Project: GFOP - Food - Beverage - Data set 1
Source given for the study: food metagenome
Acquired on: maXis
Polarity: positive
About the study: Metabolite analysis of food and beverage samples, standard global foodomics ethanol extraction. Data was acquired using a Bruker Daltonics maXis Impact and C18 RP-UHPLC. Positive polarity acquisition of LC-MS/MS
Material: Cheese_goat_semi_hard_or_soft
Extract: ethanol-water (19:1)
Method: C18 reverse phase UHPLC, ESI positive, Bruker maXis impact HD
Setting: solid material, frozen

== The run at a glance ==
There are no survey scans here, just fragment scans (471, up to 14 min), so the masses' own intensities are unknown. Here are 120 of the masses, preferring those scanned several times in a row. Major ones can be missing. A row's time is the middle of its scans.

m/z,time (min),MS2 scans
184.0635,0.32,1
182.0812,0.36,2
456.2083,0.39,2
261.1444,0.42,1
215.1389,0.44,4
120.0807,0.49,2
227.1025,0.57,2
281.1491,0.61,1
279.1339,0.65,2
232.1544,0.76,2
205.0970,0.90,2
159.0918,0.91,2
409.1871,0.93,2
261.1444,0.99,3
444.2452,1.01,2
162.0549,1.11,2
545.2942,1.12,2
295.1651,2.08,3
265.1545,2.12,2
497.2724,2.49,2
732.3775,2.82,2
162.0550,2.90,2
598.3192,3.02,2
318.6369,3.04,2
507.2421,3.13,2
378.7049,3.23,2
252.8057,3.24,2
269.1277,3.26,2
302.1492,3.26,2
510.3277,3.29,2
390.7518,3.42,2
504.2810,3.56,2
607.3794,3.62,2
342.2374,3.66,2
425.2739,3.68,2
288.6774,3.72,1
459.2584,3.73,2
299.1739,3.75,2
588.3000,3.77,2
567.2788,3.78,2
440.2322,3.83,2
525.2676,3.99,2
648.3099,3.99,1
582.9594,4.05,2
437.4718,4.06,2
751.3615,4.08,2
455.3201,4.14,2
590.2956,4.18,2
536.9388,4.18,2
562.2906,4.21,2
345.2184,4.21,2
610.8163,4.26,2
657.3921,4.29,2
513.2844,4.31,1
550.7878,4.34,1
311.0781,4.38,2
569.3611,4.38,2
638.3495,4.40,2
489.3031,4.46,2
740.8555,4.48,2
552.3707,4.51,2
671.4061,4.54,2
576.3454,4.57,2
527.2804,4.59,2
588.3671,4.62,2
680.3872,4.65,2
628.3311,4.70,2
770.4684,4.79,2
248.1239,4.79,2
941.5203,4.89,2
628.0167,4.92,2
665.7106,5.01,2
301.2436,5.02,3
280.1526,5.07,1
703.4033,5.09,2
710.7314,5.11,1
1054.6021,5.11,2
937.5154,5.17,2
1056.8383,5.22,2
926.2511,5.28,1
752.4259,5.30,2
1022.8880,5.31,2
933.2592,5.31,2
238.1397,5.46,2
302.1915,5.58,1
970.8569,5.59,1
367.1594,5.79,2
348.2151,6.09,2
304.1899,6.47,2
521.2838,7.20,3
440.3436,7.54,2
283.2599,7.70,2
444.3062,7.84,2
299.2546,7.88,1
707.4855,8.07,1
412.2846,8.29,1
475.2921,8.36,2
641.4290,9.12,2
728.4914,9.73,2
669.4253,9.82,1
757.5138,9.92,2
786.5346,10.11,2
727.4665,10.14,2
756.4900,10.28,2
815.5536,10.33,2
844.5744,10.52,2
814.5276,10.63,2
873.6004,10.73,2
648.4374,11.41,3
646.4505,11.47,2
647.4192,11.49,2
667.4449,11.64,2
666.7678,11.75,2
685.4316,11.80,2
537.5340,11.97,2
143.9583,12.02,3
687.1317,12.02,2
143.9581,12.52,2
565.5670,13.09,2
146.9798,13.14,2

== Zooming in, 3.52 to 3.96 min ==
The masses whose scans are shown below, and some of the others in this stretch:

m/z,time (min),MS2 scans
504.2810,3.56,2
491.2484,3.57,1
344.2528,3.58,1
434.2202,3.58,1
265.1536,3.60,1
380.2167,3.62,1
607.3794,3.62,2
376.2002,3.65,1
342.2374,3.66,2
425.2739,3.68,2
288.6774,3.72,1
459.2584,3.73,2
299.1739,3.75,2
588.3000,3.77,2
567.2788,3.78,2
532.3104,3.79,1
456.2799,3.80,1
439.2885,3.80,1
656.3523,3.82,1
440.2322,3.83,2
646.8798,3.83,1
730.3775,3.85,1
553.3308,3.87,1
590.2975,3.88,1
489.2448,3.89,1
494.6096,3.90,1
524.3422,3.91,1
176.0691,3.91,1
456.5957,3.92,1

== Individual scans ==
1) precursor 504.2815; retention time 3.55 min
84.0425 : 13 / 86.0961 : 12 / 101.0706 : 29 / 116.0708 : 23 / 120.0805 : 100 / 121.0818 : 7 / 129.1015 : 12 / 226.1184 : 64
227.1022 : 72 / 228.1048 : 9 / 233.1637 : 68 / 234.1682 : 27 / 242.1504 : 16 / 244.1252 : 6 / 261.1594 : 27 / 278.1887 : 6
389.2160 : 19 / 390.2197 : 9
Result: Likely formula C25H37N5O6 ([M+H]+, ion C25H38N5O6+). This scan alone may not settle the call.
Annotated peaks: 86.0961 C5H12N+; 101.0706 C4H9N2O+; 116.0708 C5H10NO2+; 120.0805 C8H10N+; 129.1015 C6H13N2O+; 226.1184 C10H16N3O3+; 227.1022 C10H15N2O4+; 233.1637 C14H21N2O+; 242.1504 C11H20N3O3+; 244.1252 C5H18N5O6+; 261.1594 C15H21N2O2+; 278.1887 C20H24N+; 389.2160 C20H29N4O4+
Ranked candidates for C25H37N5O6 [M+H]+: 0.15 CC(C)CC(NC(=O)C(N)Cc1ccccc1)C(=O)NC(CCC(N)=O)C(=O)N1CCCC1C(=O)O (in silico); 0.85 none of these

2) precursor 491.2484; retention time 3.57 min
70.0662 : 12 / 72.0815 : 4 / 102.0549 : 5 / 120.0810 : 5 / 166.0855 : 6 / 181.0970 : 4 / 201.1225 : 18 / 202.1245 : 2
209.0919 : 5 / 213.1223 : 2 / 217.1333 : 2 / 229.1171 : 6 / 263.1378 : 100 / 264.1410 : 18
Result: The ion is C24H35N4O7+.
Annotated peaks: 70.0662 C4H8N+; 72.0815 C4H10N+; 102.0549 C4H8NO2+; 120.0810 C8H10N+; 166.0855 C9H12NO2+; 181.0970 C9H13N2O2+; 201.1225 C9H17N2O3+; 209.0919 C10H13N2O3+; 229.1171 C10H17N2O4+; 263.1378 C14H19N2O3+

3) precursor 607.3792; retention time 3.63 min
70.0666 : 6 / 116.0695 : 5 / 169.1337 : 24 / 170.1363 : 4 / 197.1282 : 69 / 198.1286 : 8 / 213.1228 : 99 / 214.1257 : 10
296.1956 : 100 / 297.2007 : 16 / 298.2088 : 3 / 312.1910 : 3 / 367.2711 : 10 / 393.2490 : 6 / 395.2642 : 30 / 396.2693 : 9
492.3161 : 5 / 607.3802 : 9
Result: Tentatively CC(C)C(NC(=O)C1CCCN1)C(=O)NC(C(=O)NC(C(=O)N1CCCC1C(=O)N1CCCC1C(=O)O)C(C)C)C(C)C or a related isomer (C30H50N6O7, [M+H]+).
Annotated peaks: 116.0695 C5H10NO2+; 169.1337 C9H17N2O+; 197.1282 C10H17N2O2+; 213.1228 C10H17N2O3+; 296.1956 C15H26N3O3+; 393.2490 C20H33N4O4+; 395.2642 C20H35N4O4+; 492.3161 C25H42N5O5+; 607.3802 C30H51N6O7+ (precursor)

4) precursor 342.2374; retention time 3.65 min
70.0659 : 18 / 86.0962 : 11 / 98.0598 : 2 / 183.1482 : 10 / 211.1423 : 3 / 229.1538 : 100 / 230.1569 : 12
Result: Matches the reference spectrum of diprotin A. Formula C17H31N3O4, ion [M+H]+, structure OC(=O)C(NC(=O)C1CCCN1C(=O)C(N)C(C)CC)C(C)CC. Regioisomers cannot be ruled out by MS2.
Annotated peaks: 70.0659 C4H8N+; 86.0962 C5H12N+; 98.0598 C5H8NO+; 183.1482 C10H19N2O+; 211.1423 C11H19N2O2+; 229.1538 C11H21N2O3+

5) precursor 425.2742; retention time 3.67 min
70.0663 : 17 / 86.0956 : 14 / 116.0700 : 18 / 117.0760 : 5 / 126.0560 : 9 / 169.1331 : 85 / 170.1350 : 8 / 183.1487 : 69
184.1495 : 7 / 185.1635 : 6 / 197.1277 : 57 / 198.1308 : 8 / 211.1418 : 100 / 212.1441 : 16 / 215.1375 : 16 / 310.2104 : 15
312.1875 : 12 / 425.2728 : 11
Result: Likely formula C21H36N4O5 ([M+H]+, ion C21H37N4O5+).
Annotated peaks: 86.0956 C5H12N+; 116.0700 C5H10NO2+; 169.1331 C9H17N2O+; 183.1487 C10H19N2O+; 185.1635 C10H21N2O+; 197.1277 C10H17N2O2+; 215.1375 C10H19N2O3+; 310.2104 C16H28N3O3+; 425.2728 C21H37N4O5+ (precursor)
Ranked candidates for C21H36N4O5 [M+H]+: 0.14 CC(C)CC(N)C(=O)N1CCCC1C(=O)NC(C(=O)N1CCCC1C(=O)O)C(C)C (in silico); 0.04 CCC(C)C(N)C(=O)N1CCCC1C(=O)NC(C(=O)N1CCCC1C(=O)O)C(C)C (in silico); 0.82 none of these

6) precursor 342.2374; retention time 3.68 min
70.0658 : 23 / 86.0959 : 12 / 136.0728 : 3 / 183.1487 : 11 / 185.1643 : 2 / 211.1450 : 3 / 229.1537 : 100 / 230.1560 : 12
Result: Putatively diprotin A (C17H31N3O4, [M+H]+): CCC(C)C(N)C(=O)N1CCCC1C(=O)NC(C(=O)O)C(C)CC No standard was run, so an isomer is possible.
Annotated peaks: 70.0658 C4H8N+; 86.0959 C5H12N+; 183.1487 C10H19N2O+; 211.1450 C11H19N2O2+; 229.1537 C11H21N2O3+

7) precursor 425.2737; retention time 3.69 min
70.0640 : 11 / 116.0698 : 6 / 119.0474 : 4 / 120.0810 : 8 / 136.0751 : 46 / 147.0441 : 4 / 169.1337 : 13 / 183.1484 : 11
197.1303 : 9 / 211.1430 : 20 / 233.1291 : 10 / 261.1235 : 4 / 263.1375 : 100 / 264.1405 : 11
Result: Likely formula C21H36N4O5 ([M+H]+, ion C21H37N4O5+). This scan alone may not settle the call.
Annotated peaks: 70.0640 C4H8N+; 116.0698 C5H10NO2+; 120.0810 C8H10N+; 136.0751 C8H10NO+; 147.0441 C9H7O2+; 169.1337 C9H17N2O+; 183.1484 C10H19N2O+; 211.1430 C11H19N2O2+; 233.1291 C13H17N2O2+; 263.1375 C14H19N2O3+
Ranked candidates for C21H36N4O5 [M+H]+: 0.13 CC(C)CC(N)C(=O)N1CCCC1C(=O)NC(C(=O)N1CCCC1C(=O)O)C(C)C (in silico); 0.04 CCC(C)C(N)C(=O)N1CCCC1C(=O)NC(C(=O)N1CCCC1C(=O)O)C(C)C (in silico); 0.83 none of these

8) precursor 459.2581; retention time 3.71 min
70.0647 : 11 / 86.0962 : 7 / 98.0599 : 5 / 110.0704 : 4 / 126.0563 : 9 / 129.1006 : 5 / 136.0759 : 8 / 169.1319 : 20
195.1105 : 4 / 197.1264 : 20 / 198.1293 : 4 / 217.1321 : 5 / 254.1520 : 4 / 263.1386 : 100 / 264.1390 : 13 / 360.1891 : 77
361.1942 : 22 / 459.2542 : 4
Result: Likely formula C24H34N4O5 ([M+H]+, ion C24H35N4O5+).
Annotated peaks: 70.0647 C4H8N+; 86.0962 C5H12N+; 98.0599 C5H8NO+; 110.0704 C5H8N3+; 136.0759 C8H10NO+; 217.1321 C13H17N2O+; 263.1386 C14H19N2O3+; 360.1891 C19H26N3O4+; 459.2542 C24H35N4O5+ (precursor)
Ranked candidates for C24H34N4O5 [M+H]+: 0.23 CC(C)C(N)C(=O)N1CCCC1C(=O)N1CCCC1C(=O)NC(Cc1ccccc1)C(=O)O (in silico); 0.77 none of these

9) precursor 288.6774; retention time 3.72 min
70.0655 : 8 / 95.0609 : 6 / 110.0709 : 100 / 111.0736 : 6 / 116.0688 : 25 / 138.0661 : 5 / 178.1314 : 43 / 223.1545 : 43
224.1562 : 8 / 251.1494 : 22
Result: Fragments with one fitting formula: 70.0655 C4H8N+. No formula scored well. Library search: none.

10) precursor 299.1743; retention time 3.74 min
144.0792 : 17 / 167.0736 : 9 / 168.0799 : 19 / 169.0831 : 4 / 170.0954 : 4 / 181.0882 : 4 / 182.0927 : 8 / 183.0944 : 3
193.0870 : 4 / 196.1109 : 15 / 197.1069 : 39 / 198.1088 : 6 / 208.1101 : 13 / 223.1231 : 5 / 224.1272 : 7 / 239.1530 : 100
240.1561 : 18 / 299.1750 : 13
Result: [M+H]+ of C18H22N2O2. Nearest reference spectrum Roquefortine A, CC(=O)OC1C(C)CN(C)C2Cc3c[nH]c4cccc(c34)C12; the fit is partial, so an isomer is as likely.
Annotated peaks: 168.0799 C12H10N+; 170.0954 C12H12N+; 196.1109 C14H14N+; 197.1069 C13H13N2+; 223.1231 C15H15N2+; 239.1530 C16H19N2+; 299.1750 C18H23N2O2+ (precursor)

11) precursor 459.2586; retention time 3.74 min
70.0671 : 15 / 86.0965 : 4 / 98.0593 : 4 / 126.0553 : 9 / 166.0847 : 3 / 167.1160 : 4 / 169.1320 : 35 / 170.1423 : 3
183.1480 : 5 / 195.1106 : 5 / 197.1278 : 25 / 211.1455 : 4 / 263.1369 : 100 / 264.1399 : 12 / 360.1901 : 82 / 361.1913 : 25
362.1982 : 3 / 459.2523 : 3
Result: Likely formula C24H34N4O5 ([M+H]+, ion C24H35N4O5+).
Annotated peaks: 98.0593 C5H8NO+; 126.0553 C6H8NO2+; 169.1320 C9H17N2O+; 183.1480 C10H19N2O+; 197.1278 C10H17N2O2+; 263.1369 C14H19N2O3+; 360.1901 C19H26N3O4+
Ranked candidates for C24H34N4O5 [M+H]+: 0.23 CC(C)C(N)C(=O)N1CCCC1C(=O)N1CCCC1C(=O)NC(Cc1ccccc1)C(=O)O (in silico); 0.77 none of these

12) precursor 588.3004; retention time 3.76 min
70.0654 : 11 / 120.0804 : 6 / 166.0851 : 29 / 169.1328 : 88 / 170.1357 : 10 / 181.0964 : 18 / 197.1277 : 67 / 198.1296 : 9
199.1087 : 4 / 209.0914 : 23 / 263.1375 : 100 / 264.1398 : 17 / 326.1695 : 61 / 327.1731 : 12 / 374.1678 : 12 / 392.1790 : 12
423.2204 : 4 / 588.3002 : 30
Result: [M+H]+ of C29H41N5O8; probably CC(C)C(NC(=O)C1CCCN1)C(=O)NC(CCC(=O)O)C(=O)N1CCCC1C(=O)NC(Cc1ccccc1)C(=O)O or a near isomer.
Annotated peaks: 70.0654 C4H8N+; 120.0804 C8H10N+; 166.0851 C9H12NO2+; 169.1328 C9H17N2O+; 181.0964 C9H13N2O2+; 197.1277 C10H17N2O2+; 209.0914 C10H13N2O3+; 263.1375 C14H19N2O3+; 326.1695 C15H24N3O5+; 588.3002 C29H42N5O8+ (precursor)

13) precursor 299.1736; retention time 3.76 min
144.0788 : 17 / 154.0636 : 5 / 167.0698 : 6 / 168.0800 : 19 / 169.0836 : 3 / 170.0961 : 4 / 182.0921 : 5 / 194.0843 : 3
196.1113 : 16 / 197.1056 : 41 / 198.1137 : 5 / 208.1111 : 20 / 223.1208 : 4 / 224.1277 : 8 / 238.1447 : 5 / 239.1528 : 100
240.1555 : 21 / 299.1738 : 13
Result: Tentative: Roquefortine A (C18H22N2O2, [M+H]+), CC(=O)OC1C(C)CN(C)C2Cc3c[nH]c4cccc(c34)C12, or a close isomer.
Annotated peaks: 168.0800 C12H10N+; 196.1113 C14H14N+; 197.1056 C13H13N2+; 208.1111 C15H14N+; 239.1528 C16H19N2+; 299.1738 C18H23N2O2+ (precursor)

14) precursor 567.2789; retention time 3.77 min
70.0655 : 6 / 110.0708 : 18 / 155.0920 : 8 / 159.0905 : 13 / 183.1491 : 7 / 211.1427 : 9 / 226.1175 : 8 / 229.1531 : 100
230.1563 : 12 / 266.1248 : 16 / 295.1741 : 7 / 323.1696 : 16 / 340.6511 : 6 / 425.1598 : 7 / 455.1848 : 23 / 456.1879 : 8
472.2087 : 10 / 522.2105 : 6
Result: Tentative composition C28H40N4NaO7+. This ion alone may not settle the call.
Annotated peaks: 70.0655 C4H8N+; 110.0708 C5H8N3+; 155.0920 C6H11N4O+; 159.0905 C10H11N2+; 183.1491 C10H19N2O+; 425.1598 C24H25O7+

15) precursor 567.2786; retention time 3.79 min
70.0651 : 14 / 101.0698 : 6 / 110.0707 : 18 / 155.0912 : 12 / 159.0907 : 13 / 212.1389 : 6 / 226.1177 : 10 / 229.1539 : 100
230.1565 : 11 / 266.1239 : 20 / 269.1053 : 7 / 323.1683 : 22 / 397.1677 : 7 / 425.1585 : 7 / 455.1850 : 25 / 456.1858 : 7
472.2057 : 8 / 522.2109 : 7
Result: Tentative composition C28H40N4NaO7+. This ion alone may not settle the call.
Annotated peaks: 70.0651 C4H8N+; 101.0698 C4H9N2O+; 110.0707 C5H8N3+; 159.0907 C10H11N2+; 212.1389 C10H18N3O2+; 226.1177 C10H16N3O3+; 229.1539 C11H21N2O3+; 397.1677 C15H26N4NaO7+

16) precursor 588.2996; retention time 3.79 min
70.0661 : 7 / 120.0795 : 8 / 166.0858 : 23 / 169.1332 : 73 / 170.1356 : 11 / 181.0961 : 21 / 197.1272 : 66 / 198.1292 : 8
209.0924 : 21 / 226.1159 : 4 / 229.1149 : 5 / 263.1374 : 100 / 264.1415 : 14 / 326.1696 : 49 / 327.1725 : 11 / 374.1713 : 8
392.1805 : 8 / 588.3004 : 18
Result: [M+H]+ of C29H41N5O8; probably CC(C)C(NC(=O)C1CCCN1)C(=O)NC(CCC(=O)O)C(=O)N1CCCC1C(=O)NC(Cc1ccccc1)C(=O)O or a near isomer.
Annotated peaks: 70.0661 C4H8N+; 120.0795 C8H10N+; 166.0858 C9H12NO2+; 169.1332 C9H17N2O+; 181.0961 C9H13N2O2+; 197.1272 C10H17N2O2+; 209.0924 C10H13N2O3+; 229.1149 C5H17N4O6+; 263.1374 C14H19N2O3+; 326.1696 C15H24N3O5+; 374.1713 C19H24N3O5+; 392.1805 C19H26N3O6+; 588.3004 C29H42N5O8+ (precursor)

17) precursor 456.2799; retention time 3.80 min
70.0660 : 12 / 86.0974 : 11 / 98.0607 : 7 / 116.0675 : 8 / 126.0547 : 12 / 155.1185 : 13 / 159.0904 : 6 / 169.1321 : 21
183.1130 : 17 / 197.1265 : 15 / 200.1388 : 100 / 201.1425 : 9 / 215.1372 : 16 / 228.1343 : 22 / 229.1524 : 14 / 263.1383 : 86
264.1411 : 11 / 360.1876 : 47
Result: Likely formula C21H37N5O6 ([M+H]+, ion C21H38N5O6+).
Annotated peaks: 70.0660 C4H8N+; 86.0974 C5H12N+; 98.0607 C5H8NO+; 126.0547 C6H8NO2+; 155.1185 C8H15N2O+; 159.0904 C10H11N2+; 183.1130 C9H15N2O2+; 197.1265 C8H15N5O+•; 200.1388 C9H18N3O2+; 228.1343 C10H18N3O3+; 263.1383 C14H19N2O3+; 360.1876 C14H26N5O6+

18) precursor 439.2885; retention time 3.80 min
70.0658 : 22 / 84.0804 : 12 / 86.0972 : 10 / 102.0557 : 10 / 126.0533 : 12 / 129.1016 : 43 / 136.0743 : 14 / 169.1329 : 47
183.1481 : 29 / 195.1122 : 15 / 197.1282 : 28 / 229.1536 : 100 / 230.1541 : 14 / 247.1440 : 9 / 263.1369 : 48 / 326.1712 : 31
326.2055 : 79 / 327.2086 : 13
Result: Likely formula C22H38N4O5 ([M+H]+, ion C22H39N4O5+).
Annotated peaks: 70.0658 C4H8N+; 84.0804 C5H10N+; 86.0972 C5H12N+; 102.0557 C4H8NO2+; 126.0533 C4H6N4O+•; 129.1016 C6H13N2O+; 169.1329 C9H17N2O+; 183.1481 C10H19N2O+; 195.1122 C10H15N2O2+; 197.1282 C10H17N2O2+; 229.1536 C11H21N2O3+; 247.1440 C14H19N2O2+; 263.1369 C14H19N2O3+; 326.1712 C15H24N3O5+; 326.2055 C16H28N3O4+
Ranked candidates for C22H38N4O5 [M+H]+: 0.06 CC(C)CC(N)C(=O)N1CCCC1C(=O)N1CCCC1C(=O)NC(CC(C)C)C(=O)O; 0.05 CCC(C)C(N)C(=O)N1CCCC1C(=O)N1CCCC1C(=O)NC(C(=O)O)C(C)CC (in silico); 0.03 CCC(C)C(NC(=O)C1CCCN1C(=O)C1CCCN1C(=O)C(N)CC(C)C)C(=O)O (in silico); 0.86 none of these

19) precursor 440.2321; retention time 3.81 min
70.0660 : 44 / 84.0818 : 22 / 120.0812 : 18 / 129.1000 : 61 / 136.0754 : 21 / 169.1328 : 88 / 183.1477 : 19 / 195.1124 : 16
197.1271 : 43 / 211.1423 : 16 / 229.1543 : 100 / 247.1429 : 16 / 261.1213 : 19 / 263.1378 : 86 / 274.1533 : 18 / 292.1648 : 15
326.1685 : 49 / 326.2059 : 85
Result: Fragments with one fitting formula: 120.0812 C8H10N+, 84.0818 C5H10N+, 70.0660 C4H8N+. No formula scored well. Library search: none.

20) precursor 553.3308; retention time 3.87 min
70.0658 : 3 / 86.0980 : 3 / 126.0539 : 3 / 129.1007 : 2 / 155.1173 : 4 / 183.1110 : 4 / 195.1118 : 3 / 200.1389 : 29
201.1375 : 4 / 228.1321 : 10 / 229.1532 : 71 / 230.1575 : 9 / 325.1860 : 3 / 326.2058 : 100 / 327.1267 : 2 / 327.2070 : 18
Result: Tentatively CCC(C)C(NC(=O)C(N)CC(N)=O)C(=O)N1CCCC1C(=O)N1CCCC1C(=O)NC(CC(C)C)C(=O)O or a related isomer (C26H44N6O7, [M+H]+).
Annotated peaks: 155.1173 C8H15N2O+; 200.1389 C9H18N3O2+; 229.1532 C11H21N2O3+; 326.2058 C16H28N3O4+

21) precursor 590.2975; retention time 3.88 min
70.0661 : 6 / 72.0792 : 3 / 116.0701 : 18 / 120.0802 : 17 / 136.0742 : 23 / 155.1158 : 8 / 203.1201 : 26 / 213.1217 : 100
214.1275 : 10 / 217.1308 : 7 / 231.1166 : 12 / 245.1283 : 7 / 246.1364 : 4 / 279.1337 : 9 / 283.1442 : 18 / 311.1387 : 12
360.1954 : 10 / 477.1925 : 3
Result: Likely formula C29H43N5O6S ([M+H]+, ion C29H44N5O6S+).
Annotated peaks: 70.0661 C4H8N+; 116.0701 C5H10NO2+; 120.0802 C8H10N+; 136.0742 C6H8N4+•; 203.1201 C9H19N2OS+; 245.1283 C14H17N2O2+; 279.1337 C14H19N2O4+
Ranked candidates for C29H43N5O6S [M+H]+: 0.15 CSCCC(NC(=O)C(N)C(C)C)C(=O)NC(Cc1ccccc1)C(=O)N1CCCC1C(=O)N1CCCC1C(=O)O (in silico); 0.85 none of these

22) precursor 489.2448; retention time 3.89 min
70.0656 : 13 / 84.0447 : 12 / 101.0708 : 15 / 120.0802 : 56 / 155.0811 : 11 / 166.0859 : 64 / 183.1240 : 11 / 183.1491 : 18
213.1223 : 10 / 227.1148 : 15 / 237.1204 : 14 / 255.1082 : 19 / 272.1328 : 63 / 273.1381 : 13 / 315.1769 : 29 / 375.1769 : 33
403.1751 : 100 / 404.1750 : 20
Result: Fragments with one fitting formula: 120.0802 C8H10N+, 101.0708 C4H9N2O+, 84.0447 C4H6NO+, 70.0656 C4H8N+. No formula scored well. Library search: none.

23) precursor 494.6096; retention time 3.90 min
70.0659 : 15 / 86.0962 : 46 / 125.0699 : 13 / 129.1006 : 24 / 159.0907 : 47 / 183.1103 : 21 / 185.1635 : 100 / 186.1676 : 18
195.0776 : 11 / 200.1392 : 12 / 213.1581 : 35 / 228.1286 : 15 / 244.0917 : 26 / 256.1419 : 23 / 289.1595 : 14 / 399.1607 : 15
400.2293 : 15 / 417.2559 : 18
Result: Fragments with one fitting formula: 86.0962 C5H12N+, 70.0659 C4H8N+. No formula scored well. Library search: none.

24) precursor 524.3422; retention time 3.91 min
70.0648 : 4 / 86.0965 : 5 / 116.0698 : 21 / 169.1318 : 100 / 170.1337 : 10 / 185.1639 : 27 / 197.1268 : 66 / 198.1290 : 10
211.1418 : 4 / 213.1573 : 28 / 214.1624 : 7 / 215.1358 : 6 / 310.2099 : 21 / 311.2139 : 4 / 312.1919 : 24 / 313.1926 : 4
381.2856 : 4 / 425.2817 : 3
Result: Likely formula C26H45N5O6 ([M+H]+, ion C26H46N5O6+).
Annotated peaks: 86.0965 C5H12N+; 116.0698 C5H10NO2+; 185.1639 C10H21N2O+; 312.1919 C15H26N3O4+; 381.2856 C20H37N4O3+
Ranked candidates for C26H45N5O6 [M+H]+: 0.45 CC(C)CC(NC(=O)C(N)C(C)C)C(=O)N1CCCC1C(=O)NC(C(=O)N1CCCC1C(=O)O)C(C)C; 0.05 CCC(C)C(NC(=O)C(N)C(C)C)C(=O)N1CCCC1C(=O)NC(C(=O)N1CCCC1C(=O)O)C(C)C (in silico); 0.50 none of these

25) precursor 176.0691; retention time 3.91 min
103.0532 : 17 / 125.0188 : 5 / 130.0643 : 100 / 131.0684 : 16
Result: [M+H]+ of C10H9NO2, probably Indole-3-acetic acid, O=C(O)Cc1c[nH]c2ccccc12. Likely class: Indoles and derivatives.
Annotated peaks: 103.0532 C8H7+; 130.0643 C9H8N+ indolylmethyl (quinolinium)
Ranked candidates for C10H9NO2 [M+H]+: 0.71 Indole-3-acetic acid, O=C(O)Cc1c[nH]c2ccccc12; 0.29 none of these

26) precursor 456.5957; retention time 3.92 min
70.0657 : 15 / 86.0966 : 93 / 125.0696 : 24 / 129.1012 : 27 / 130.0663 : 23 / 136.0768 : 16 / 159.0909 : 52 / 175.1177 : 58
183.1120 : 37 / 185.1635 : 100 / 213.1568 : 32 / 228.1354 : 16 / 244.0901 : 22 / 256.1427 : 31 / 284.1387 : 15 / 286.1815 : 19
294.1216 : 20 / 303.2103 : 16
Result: Fragments with one fitting formula: 159.0909 C10H11N2+, 86.0966 C5H12N+, 70.0657 C4H8N+. No formula scored well. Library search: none.

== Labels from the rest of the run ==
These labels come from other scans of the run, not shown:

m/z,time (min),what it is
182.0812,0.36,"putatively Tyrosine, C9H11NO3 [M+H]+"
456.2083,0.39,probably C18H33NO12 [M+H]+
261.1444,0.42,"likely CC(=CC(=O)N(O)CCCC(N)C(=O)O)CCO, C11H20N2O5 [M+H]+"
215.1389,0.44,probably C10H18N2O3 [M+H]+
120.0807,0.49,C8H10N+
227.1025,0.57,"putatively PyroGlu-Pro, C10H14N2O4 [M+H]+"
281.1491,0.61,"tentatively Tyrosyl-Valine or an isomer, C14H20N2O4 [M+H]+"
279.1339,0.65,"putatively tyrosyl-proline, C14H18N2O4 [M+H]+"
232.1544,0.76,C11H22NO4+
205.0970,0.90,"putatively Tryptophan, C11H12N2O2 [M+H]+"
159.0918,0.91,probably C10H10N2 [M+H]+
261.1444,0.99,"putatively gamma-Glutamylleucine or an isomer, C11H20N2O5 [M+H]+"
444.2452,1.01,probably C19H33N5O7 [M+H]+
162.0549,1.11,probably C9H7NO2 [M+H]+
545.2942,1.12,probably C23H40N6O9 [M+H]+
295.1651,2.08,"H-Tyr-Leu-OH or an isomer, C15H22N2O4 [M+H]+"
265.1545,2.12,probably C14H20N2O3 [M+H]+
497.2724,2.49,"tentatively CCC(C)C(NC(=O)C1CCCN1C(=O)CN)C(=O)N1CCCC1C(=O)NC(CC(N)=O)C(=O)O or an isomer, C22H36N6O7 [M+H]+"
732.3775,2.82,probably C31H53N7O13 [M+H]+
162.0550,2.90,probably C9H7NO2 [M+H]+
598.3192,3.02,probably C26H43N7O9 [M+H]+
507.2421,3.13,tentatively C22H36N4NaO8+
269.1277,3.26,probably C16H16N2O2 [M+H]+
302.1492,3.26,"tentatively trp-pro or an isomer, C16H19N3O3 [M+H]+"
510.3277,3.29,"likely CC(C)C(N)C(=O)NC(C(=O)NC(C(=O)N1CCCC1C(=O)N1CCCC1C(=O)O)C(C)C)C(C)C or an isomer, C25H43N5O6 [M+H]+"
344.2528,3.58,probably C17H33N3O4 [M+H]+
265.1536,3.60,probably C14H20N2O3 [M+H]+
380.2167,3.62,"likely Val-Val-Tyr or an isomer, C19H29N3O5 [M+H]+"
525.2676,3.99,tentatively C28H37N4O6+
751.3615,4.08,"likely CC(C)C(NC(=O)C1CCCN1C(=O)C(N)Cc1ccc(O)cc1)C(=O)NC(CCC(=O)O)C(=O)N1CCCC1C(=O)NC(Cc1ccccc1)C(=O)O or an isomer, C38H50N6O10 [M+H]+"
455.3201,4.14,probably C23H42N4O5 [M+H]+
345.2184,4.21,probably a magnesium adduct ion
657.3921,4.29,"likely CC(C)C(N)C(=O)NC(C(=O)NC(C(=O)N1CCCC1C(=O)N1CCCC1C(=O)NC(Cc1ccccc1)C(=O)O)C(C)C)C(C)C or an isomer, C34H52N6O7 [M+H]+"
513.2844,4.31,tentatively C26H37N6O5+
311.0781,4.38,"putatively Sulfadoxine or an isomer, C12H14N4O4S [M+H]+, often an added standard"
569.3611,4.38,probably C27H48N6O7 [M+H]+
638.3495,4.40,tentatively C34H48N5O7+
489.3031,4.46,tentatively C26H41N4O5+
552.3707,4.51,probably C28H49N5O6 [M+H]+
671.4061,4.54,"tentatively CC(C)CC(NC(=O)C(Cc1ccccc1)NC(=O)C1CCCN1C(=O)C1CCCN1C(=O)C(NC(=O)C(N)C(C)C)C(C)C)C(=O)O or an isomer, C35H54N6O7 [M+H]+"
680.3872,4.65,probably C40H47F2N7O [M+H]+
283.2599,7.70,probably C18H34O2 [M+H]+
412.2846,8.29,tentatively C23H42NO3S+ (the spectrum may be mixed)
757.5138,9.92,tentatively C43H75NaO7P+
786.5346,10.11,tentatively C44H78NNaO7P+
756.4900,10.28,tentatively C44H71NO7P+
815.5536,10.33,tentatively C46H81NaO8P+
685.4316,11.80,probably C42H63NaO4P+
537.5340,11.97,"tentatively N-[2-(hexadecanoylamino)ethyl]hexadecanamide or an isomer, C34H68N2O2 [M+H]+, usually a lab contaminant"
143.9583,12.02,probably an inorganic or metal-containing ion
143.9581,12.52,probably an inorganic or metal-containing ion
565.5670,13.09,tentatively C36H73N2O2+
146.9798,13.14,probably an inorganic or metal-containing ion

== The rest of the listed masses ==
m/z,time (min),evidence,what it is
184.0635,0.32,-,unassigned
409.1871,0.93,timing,probably [2M+H]+ of the molecule that gives 205.0970 (putatively Tryptophan)
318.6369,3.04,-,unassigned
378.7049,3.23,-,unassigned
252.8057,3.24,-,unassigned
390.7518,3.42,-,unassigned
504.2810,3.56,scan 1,probably C25H37N5O6 [M+H]+
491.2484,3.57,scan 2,C24H35N4O7+
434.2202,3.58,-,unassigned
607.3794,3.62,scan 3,"tentatively CC(C)C(NC(=O)C1CCCN1)C(=O)NC(C(=O)NC(C(=O)N1CCCC1C(=O)N1CCCC1C(=O)O)C(C)C)C(C)C or an isomer, C30H50N6O7 [M+H]+"
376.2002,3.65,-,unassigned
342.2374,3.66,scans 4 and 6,"putatively diprotin A or an isomer, C17H31N3O4 [M+H]+"
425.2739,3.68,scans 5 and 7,probably C21H36N4O5 [M+H]+
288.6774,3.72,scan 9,unassigned
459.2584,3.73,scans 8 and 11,probably C24H34N4O5 [M+H]+
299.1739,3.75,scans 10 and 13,"tentatively Roquefortine A or an isomer, C18H22N2O2 [M+H]+"
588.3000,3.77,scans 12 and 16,"likely CC(C)C(NC(=O)C1CCCN1)C(=O)NC(CCC(=O)O)C(=O)N1CCCC1C(=O)NC(Cc1ccccc1)C(=O)O or an isomer, C29H41N5O8 [M+H]+"
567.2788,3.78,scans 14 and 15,tentatively C28H40N4NaO7+
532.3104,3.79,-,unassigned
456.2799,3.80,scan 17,probably C21H37N5O6 [M+H]+
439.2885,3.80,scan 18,probably C22H38N4O5 [M+H]+
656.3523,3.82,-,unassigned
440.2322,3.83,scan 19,unassigned
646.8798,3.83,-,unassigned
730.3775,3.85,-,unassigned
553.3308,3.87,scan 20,"tentatively CCC(C)C(NC(=O)C(N)CC(N)=O)C(=O)N1CCCC1C(=O)N1CCCC1C(=O)NC(CC(C)C)C(=O)O or an isomer, C26H44N6O7 [M+H]+"
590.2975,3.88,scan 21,probably C29H43N5O6S [M+H]+
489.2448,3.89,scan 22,unassigned
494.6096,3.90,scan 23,unassigned
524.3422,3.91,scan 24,probably C26H45N5O6 [M+H]+
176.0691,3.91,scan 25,"likely Indole-3-acetic acid, C10H9NO2 [M+H]+"
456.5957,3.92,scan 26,unassigned
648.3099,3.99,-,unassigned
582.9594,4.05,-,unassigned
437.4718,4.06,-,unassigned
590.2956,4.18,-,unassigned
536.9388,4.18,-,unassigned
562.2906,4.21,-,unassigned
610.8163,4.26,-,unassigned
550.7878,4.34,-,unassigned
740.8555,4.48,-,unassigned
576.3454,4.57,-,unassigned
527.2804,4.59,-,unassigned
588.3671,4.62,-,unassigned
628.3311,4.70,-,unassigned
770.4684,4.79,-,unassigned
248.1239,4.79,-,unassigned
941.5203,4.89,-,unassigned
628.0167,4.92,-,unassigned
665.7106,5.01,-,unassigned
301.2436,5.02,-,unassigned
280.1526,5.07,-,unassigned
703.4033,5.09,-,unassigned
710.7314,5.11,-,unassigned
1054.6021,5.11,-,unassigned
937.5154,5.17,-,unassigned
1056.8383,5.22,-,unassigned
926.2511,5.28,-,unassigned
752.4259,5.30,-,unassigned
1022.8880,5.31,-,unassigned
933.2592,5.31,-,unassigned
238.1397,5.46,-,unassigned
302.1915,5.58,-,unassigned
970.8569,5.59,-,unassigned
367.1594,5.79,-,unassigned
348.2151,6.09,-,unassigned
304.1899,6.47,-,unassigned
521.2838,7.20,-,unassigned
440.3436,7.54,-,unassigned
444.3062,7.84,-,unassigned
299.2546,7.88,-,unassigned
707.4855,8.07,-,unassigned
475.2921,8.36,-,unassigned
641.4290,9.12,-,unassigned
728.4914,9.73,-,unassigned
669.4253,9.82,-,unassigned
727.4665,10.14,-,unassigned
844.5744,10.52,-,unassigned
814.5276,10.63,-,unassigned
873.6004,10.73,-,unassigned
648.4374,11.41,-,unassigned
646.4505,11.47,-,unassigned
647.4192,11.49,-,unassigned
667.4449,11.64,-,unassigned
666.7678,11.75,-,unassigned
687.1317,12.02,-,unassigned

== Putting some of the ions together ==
- At 0.90 min, 2 masses probably come from one molecule, putatively Tryptophan (C11H12N2O2): 205.0970 [M+H]+ and 409.1871 [2M+H]+.